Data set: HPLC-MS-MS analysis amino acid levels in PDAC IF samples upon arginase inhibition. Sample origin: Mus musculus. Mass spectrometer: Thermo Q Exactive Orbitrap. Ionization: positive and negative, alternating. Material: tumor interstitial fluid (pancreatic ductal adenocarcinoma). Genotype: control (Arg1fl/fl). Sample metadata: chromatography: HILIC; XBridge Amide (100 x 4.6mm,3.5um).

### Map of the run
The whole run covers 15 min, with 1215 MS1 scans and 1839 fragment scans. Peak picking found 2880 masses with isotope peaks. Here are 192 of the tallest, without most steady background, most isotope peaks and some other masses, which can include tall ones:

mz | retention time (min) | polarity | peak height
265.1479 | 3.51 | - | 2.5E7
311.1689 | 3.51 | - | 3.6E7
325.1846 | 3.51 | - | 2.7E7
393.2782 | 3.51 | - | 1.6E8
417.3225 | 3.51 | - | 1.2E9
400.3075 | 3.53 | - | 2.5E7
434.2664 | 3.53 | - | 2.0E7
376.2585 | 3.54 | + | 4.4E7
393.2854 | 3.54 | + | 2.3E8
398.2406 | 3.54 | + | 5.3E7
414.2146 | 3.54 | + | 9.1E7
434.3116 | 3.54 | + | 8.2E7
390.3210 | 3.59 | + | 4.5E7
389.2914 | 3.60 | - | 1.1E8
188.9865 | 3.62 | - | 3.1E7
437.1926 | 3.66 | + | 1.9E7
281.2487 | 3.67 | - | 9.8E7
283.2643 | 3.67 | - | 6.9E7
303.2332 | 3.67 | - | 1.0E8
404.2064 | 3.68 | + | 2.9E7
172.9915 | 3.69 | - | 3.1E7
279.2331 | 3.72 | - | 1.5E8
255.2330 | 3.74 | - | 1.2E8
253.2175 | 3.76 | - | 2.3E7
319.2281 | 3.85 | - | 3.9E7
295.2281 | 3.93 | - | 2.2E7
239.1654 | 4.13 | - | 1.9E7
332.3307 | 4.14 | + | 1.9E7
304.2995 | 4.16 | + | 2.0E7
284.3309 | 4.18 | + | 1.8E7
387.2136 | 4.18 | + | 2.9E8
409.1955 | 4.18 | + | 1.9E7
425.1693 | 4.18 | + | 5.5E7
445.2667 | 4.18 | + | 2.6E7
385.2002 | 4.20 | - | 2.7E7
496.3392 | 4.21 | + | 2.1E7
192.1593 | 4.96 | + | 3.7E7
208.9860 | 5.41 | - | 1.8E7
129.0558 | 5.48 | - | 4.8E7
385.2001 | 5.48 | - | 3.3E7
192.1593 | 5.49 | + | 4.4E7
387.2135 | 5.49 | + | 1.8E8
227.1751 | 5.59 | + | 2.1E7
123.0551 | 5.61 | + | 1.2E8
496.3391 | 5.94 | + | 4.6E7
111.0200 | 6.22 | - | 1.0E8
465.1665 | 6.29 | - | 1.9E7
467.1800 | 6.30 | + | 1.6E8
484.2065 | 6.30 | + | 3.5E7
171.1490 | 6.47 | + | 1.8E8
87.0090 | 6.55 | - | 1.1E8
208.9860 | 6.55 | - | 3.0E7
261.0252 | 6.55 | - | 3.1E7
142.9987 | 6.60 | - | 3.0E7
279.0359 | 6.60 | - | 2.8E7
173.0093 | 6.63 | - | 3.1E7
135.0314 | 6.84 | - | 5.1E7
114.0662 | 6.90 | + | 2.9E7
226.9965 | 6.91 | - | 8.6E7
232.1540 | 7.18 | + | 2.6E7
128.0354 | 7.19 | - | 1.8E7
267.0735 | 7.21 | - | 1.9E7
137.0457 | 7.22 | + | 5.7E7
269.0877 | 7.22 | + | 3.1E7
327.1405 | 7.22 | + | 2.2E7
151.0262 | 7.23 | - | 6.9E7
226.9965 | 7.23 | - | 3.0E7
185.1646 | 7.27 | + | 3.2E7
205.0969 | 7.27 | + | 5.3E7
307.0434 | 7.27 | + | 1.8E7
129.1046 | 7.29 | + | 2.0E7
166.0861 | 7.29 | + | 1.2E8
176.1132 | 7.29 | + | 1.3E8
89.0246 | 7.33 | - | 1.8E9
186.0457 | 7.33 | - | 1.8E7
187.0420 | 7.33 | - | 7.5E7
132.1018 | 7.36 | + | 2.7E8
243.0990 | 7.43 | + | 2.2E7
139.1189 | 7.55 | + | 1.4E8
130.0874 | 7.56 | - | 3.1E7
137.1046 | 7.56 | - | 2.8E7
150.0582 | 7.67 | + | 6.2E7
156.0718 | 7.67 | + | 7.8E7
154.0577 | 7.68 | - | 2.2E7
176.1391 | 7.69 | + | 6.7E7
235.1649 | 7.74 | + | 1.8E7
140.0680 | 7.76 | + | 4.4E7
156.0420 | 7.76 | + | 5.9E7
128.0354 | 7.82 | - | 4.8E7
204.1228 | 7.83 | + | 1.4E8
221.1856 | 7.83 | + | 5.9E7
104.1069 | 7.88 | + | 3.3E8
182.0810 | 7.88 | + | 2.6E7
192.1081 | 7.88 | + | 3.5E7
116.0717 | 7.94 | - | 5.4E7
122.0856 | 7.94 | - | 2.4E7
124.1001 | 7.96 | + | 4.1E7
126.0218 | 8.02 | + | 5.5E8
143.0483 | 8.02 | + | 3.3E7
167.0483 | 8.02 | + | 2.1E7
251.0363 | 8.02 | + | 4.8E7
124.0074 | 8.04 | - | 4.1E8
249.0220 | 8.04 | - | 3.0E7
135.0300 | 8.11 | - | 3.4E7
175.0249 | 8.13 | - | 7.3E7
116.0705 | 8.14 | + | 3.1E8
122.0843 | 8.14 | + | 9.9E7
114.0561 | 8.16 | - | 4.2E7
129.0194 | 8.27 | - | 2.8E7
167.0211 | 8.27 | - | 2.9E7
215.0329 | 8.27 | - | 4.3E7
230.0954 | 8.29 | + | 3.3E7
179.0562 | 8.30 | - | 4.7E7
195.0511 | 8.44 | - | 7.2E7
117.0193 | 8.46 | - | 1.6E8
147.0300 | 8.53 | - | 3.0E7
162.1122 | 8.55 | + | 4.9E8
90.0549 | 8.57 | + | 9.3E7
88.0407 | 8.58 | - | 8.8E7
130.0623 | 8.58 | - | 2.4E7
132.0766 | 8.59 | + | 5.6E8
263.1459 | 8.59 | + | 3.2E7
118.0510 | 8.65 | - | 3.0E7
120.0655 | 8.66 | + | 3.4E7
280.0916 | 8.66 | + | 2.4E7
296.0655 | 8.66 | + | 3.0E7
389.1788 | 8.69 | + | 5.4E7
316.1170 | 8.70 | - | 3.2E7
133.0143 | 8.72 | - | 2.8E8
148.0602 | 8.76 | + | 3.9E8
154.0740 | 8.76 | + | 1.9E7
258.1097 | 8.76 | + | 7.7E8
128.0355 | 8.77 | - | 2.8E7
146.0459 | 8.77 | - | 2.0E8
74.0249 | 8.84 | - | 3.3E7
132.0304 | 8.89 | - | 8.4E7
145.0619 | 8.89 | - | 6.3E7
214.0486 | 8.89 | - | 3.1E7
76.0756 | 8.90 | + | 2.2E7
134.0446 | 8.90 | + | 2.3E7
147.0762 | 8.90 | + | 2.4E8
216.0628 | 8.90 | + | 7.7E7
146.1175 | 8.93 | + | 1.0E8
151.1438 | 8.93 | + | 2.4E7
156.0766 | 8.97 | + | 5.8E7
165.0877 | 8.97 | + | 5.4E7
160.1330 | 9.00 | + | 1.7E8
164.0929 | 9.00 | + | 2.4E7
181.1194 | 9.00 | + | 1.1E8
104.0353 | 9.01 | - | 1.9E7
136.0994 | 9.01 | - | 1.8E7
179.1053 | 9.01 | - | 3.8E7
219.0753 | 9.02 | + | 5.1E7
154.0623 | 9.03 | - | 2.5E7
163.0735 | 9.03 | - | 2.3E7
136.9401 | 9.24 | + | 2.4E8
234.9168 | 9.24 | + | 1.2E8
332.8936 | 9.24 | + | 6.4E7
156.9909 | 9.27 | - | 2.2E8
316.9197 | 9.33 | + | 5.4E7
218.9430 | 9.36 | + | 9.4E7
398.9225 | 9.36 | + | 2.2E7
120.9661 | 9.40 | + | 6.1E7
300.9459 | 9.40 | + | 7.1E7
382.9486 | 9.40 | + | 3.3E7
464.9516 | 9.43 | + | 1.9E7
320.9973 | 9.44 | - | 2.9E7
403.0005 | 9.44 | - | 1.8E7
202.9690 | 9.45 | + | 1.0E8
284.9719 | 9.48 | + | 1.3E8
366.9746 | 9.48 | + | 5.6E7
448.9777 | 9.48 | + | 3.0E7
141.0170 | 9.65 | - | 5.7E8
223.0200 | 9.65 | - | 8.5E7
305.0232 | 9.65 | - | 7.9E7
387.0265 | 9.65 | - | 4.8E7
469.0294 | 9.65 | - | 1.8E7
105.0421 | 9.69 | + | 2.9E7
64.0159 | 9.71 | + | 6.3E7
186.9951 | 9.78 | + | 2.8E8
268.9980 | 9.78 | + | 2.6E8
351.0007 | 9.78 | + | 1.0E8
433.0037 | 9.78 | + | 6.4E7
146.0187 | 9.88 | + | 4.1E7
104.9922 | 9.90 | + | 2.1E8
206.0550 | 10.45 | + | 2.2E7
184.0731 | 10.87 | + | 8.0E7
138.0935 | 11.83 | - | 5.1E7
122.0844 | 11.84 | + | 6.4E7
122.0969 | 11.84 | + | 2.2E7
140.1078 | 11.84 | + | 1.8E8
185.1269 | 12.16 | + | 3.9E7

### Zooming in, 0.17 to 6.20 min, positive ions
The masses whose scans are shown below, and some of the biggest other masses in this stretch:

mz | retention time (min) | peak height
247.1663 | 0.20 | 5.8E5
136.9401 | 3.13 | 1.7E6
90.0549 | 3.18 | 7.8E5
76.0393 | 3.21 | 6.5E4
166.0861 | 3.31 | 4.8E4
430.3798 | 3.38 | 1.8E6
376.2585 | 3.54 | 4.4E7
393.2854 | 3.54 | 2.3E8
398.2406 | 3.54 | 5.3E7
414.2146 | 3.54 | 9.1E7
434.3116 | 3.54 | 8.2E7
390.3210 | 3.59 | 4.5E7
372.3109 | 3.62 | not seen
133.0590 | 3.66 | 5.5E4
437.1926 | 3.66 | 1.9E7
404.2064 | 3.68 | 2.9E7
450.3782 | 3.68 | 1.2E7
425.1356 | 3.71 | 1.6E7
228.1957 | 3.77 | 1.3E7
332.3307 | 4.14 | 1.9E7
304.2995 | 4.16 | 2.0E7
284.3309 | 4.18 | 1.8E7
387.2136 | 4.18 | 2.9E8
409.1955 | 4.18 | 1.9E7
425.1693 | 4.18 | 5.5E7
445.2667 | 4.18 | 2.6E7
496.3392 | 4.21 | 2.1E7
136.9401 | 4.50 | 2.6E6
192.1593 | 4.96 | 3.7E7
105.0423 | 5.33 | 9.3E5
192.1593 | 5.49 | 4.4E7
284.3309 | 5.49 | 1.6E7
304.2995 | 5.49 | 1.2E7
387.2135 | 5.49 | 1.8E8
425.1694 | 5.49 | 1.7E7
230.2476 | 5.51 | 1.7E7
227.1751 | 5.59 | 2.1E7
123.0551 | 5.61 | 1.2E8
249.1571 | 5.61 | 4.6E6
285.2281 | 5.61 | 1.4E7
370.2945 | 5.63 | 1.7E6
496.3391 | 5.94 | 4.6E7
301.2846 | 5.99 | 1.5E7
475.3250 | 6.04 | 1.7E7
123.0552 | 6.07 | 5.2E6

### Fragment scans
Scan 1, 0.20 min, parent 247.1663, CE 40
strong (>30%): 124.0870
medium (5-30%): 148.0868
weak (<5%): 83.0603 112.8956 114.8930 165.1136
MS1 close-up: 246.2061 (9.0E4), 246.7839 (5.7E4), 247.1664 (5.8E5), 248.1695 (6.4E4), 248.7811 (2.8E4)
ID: Best ion formula, uncertain: C12H19N6+.
Peaks:
- m/z 148.0868 C8H10N3+ loss of C4H9N3
- m/z 124.0870 C6H10N3+ loss of C6H9N3

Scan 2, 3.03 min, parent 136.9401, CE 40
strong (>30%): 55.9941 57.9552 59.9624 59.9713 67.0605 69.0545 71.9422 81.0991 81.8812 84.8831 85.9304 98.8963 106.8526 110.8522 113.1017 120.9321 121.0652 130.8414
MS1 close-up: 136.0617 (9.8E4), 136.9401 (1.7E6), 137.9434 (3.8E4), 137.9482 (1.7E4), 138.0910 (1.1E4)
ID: Likely inorganic or metal-containing ion.

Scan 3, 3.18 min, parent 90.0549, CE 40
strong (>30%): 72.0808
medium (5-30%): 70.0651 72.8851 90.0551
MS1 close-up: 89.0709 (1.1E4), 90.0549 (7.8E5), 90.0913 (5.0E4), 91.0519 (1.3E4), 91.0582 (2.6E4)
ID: Composition C3H8NO2+; not identified further. A better scan would help confirm this. Some main peaks are unassigned, so the spectrum may be mixed.

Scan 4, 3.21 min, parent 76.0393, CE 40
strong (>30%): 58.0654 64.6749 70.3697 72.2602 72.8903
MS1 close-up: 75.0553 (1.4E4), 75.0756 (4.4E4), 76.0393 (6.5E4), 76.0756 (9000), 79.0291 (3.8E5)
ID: Best ion formula, uncertain: C2H6NO2+. A better scan would help confirm this. Some main peaks are unassigned, so the spectrum may be mixed.

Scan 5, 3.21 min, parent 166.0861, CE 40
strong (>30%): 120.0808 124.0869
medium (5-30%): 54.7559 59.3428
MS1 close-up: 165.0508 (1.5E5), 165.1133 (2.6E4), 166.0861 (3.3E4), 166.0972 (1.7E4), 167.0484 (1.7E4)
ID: Likely formula C9H11NO2 ([M+H]+, ion C9H12NO2+). A better scan would help confirm this. The spectrum may be mixed.
Peaks:
- m/z 120.0808 C8H10N+ loss of CH2O2
Ranked candidates for C9H11NO2 [M+H]+:
- Phenylalanine, NC(Cc1ccccc1)C(=O)O (0.25)
- something else (0.75)

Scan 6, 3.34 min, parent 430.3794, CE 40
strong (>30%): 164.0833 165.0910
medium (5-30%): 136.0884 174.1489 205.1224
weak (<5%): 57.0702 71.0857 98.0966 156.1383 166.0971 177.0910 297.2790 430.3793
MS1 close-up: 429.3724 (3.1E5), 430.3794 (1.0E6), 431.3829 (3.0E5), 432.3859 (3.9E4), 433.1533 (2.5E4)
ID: Low-mass fragments fit 174.1489 C9H20NO2+, 165.0910 C10H13O2+.

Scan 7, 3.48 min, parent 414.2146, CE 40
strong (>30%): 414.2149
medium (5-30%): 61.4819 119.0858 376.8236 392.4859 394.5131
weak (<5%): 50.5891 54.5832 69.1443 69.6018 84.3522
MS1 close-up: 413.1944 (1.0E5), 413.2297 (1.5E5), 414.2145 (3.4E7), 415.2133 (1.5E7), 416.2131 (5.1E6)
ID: Best ion formula, uncertain: C21H33KN3O3+. This ion alone may not settle the call.

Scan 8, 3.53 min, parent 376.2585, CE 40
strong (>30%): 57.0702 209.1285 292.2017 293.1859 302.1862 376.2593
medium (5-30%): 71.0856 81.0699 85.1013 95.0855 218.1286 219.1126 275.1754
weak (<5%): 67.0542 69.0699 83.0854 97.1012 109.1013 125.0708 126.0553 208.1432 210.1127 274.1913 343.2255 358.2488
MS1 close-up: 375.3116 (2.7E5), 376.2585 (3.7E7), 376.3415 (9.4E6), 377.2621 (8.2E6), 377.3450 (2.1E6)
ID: Comes out with scan 7, and together they fit one molecule, C21H33N3O3, as [M+K]+ there and [M+H]+ here. Likely CC(C)(C)C(=O)Nc1cc(NC(=O)C(C)(C)C)cc(NC(=O)C(C)(C)C)c1 (C21H33N3O3, [M+H]+). Class: Benzene and substituted derivatives.
Peaks:
- m/z 376.2593 C21H34N3O3+ (precursor)
- m/z 358.2488 C21H32N3O2+ loss of H2O
- m/z 302.1862 C17H24N3O2+ loss of C4H10O
- m/z 293.1859 C16H25N2O3+ loss of C5H9N
- m/z 292.2017 C16H26N3O2+ loss of C5H8O
- m/z 275.1754 C16H23N2O2+ loss of C5H11NO
- m/z 219.1126 C12H15N2O2+ loss of C9H19NO
- m/z 218.1286 C12H16N3O+ loss of C9H18O2
- m/z 210.1127 C11H16NO3+ loss of C10H18N2
- m/z 209.1285 C11H17N2O2+ loss of C10H17NO
- m/z 126.0553 C6H8NO2+
- m/z 125.0708 C6H9N2O+
- m/z 109.1013 C8H13+
- m/z 97.1012 C7H13+
- m/z 95.0855 C7H11+
- m/z 85.1013 C6H13+
- m/z 83.0854 C6H11+
- m/z 81.0699 C6H9+
- m/z 71.0856 C5H11+
- m/z 57.0702 C4H9+
Ranked candidates for C21H33N3O3 [M+H]+:
- CC(C)(C)C(=O)Nc1cc(NC(=O)C(C)(C)C)cc(NC(=O)C(C)(C)C)c1 (0.74)
- something else (0.26)

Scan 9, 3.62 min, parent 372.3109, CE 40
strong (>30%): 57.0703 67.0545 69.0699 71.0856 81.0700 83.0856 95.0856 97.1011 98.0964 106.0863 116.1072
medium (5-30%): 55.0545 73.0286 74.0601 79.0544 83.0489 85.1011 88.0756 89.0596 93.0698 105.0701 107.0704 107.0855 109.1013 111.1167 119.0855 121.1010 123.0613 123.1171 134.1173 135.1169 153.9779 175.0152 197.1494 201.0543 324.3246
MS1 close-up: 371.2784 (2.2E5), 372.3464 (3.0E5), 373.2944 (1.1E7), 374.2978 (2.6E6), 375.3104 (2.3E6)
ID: Best ion formula, uncertain: C21H42NO4+. This ion alone may not settle the call.
Peaks:
- m/z 135.1169 C10H15+
- m/z 134.1173 C6H16NO2+
- m/z 123.1171 C9H15+
- m/z 121.1010 C9H13+
- m/z 119.0855 C9H11+
- m/z 116.1072 C6H14NO+
- m/z 111.1167 C8H15+
- m/z 109.1013 C8H13+
- m/z 107.0855 C8H11+
- m/z 107.0704 C4H11O3+
- m/z 106.0863 C4H12NO2+
- m/z 105.0701 C8H9+
- m/z 98.0964 C6H12N+
- m/z 97.1011 C7H13+
- m/z 95.0856 C7H11+
- m/z 93.0698 C7H9+
- m/z 88.0756 C4H10NO+
- m/z 85.1011 C6H13+
- m/z 83.0856 C6H11+
- m/z 83.0489 C5H7O+
- m/z 81.0700 C6H9+
- m/z 79.0544 C6H7+
- m/z 74.0601 C3H8NO+
- m/z 73.0286 C3H5O2+
- m/z 71.0856 C5H11+
- m/z 69.0699 C5H9+
- m/z 67.0545 C5H7+
- m/z 57.0703 C4H9+
- m/z 55.0545 C4H7+

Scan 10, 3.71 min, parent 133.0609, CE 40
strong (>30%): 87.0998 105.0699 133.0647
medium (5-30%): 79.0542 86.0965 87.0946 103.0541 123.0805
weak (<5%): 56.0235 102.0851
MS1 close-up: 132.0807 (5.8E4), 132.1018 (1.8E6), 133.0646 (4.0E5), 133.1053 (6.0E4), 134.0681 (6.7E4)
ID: Low-mass fragments fit 79.0542 C6H7+. The spectrum may be mixed.

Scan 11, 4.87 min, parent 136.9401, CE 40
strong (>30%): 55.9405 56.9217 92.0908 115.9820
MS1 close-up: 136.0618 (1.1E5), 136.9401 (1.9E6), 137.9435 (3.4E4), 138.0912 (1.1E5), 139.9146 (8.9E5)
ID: Likely inorganic or metal-containing ion.

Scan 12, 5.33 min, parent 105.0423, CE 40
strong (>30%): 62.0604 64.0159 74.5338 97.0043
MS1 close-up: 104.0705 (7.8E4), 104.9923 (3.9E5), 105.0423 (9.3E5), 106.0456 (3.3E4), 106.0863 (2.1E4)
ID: Best ion formula, uncertain: C4H6N2Na+. Some main peaks are unassigned, so the spectrum may be mixed.

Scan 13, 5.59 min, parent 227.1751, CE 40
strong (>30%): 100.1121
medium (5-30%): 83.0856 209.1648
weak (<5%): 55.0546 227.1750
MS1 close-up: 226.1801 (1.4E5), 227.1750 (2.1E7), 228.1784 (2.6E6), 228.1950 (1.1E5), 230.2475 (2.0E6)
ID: Tentatively 1,8-diazacyclotetradecane-2,7-dione, O=C1CCCCC(=O)NCCCCCCN1 (C12H22N2O2, [M+H]+).
Peaks:
- m/z 227.1750 C12H23N2O2+ (precursor)
- m/z 209.1648 C12H21N2O+ loss of H2O
- m/z 100.1121 C6H14N+ loss of C6H9NO2
- m/z 83.0856 C6H11+ loss of C6H12N2O2
- m/z 55.0546 C4H7+ loss of C8H16N2O2
Ranked candidates for C12H22N2O2 [M+H]+:
- 1,8-diazacyclotetradecane-2,7-dione, O=C1CCCCC(=O)NCCCCCCN1 (0.64)
- something else (0.36)

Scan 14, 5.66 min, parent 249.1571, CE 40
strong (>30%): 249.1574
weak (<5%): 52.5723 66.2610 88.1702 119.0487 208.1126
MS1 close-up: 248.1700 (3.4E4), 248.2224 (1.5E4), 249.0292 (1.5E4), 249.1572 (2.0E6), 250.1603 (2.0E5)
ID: Appears at about the same time as scan 13, and the two masses fit one molecule, C12H22N2O2, as [M+H]+ there and [M+Na]+ here. The ion is then C12H22N2NaO2+.

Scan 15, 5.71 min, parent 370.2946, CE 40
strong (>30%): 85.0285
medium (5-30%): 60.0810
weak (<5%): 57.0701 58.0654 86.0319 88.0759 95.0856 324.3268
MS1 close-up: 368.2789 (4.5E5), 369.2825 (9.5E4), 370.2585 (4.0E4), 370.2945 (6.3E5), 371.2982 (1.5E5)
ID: Likely formula C21H40NO4 ([M]+, ion C21H40NO4+). Class: Fatty Acyls.
Peaks:
- m/z 85.0285 C4H5O2+
- m/z 60.0810 C3H10N+

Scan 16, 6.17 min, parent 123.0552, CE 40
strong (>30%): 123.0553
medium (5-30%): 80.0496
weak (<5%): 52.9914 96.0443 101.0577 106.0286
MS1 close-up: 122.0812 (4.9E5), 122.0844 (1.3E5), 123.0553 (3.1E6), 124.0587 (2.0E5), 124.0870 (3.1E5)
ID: Likely Nicotinamide, NC(=O)c1cccnc1 (C6H6N2O, [M+H]+). Class: Pyridines and derivatives.
Peaks:
- m/z 123.0553 C6H7N2O+ (precursor)
- m/z 106.0286 C6H4NO+ loss of NH3
- m/z 96.0443 C5H6NO+ loss of HCN
- m/z 80.0496 C5H6N+ loss of HNCO
Ranked candidates for C6H6N2O [M+H]+:
- Nicotinamide, NC(=O)c1cccnc1 (0.87)
- something else (0.13)

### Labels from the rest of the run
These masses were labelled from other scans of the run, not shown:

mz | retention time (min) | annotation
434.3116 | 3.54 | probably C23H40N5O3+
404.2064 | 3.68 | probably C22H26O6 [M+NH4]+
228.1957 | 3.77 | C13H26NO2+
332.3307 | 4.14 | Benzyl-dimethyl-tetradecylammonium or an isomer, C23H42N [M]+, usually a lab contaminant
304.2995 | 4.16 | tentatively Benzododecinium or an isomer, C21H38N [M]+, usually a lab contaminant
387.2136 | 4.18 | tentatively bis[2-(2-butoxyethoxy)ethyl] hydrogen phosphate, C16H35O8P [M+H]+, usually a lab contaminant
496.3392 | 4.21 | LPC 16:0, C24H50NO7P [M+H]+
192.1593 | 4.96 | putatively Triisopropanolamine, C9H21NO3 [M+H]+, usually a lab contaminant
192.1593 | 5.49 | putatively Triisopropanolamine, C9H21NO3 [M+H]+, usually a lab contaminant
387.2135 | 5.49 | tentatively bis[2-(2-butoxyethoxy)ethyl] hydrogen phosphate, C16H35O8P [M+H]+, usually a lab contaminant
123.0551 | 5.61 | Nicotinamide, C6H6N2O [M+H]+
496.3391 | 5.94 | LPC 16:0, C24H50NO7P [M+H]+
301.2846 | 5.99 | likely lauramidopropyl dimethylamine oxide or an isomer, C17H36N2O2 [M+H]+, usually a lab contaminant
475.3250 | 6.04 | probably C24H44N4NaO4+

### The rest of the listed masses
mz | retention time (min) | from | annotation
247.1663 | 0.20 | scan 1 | tentatively C12H19N6+
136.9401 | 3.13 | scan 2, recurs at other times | probably an inorganic or metal-containing ion (perhaps background, or a peak's tail)
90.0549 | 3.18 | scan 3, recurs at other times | probably C3H8NO2+ (the spectrum may be mixed) (perhaps background, or a peak's tail)
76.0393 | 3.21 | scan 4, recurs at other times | tentatively C2H6NO2+ (the spectrum may be mixed) (perhaps background, or a peak's tail)
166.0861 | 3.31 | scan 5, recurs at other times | probably C9H11NO2 [M+H]+ (the spectrum may be mixed) (perhaps background, or a peak's tail)
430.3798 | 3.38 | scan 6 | no label
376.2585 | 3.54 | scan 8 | likely CC(C)(C)C(=O)Nc1cc(NC(=O)C(C)(C)C)cc(NC(=O)C(C)(C)C)c1, C21H33N3O3 [M+H]+, usually a lab contaminant
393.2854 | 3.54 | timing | probably [M+NH4]+ of the molecule that gives 376.2585 (C21H33N3O3), usually a lab contaminant
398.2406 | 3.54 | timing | probably [M+Na]+ of the molecule that gives 376.2585 (C21H33N3O3), usually a lab contaminant
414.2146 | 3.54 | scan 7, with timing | probably [M+K]+ of the molecule that gives 376.2585 (C21H33N3O3), usually a lab contaminant
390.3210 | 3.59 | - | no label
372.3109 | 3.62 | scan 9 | tentatively C21H42NO4+ (not in the survey scan, so doubtful)
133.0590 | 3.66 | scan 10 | no label
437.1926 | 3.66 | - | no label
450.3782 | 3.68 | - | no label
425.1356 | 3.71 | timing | probably [M+K]+ of the molecule that gives 404.2064 (C22H26O6)
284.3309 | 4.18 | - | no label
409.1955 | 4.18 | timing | probably [M+Na]+ of the molecule that gives 387.2136 (C16H35O8P), usually a lab contaminant
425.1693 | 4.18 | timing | probably [M+K]+ of the molecule that gives 387.2136 (C16H35O8P), usually a lab contaminant
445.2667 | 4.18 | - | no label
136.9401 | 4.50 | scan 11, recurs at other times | probably an inorganic or metal-containing ion (perhaps background, or a peak's tail)
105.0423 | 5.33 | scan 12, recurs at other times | tentatively C4H6N2Na+ (the spectrum may be mixed) (perhaps background, or a peak's tail)
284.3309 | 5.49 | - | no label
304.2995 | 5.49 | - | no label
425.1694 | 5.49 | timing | probably [M+K]+ of the molecule that gives 387.2135 (C16H35O8P), usually a lab contaminant
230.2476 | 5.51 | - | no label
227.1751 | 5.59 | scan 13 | tentatively 1,8-diazacyclotetradecane-2,7-dione, C12H22N2O2 [M+H]+, usually a lab contaminant
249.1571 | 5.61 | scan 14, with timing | probably [M+Na]+ of the molecule that gives 227.1751 (tentatively 1,8-diazacyclotetradecane-2,7-dione), usually a lab contaminant
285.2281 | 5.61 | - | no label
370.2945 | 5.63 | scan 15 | probably C21H40NO4 [M]+
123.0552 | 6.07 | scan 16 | likely Nicotinamide, C6H6N2O [M+H]+

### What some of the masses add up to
- At 3.54 min, 4 masses probably come from one molecule, likely CC(C)(C)C(=O)Nc1cc(NC(=O)C(C)(C)C)cc(NC(=O)C(C)(C)C)c1 (C21H33N3O3), usually a lab contaminant: 376.2585 [M+H]+, 398.2406 [M+Na]+, 393.2854 [M+NH4]+ and 414.2146 [M+K]+.
- At 3.68 min, 2 masses probably come from one molecule, C22H26O6: 404.2064 [M+NH4]+ and 425.1356 [M+K]+.
- At 4.18 min, 3 masses probably come from one molecule, tentatively bis[2-(2-butoxyethoxy)ethyl] hydrogen phosphate (C16H35O8P), usually a lab contaminant: 387.2136 [M+H]+, 409.1955 [M+Na]+ and 425.1693 [M+K]+.
- At 5.49 min, 2 masses probably come from one molecule, tentatively bis[2-(2-butoxyethoxy)ethyl] hydrogen phosphate (C16H35O8P), usually a lab contaminant: 387.2135 [M+H]+ and 425.1694 [M+K]+.
- At 5.59 min, 2 masses probably come from one molecule, tentatively 1,8-diazacyclotetradecane-2,7-dione (C12H22N2O2), usually a lab contaminant: 227.1751 [M+H]+ and 249.1571 [M+Na]+.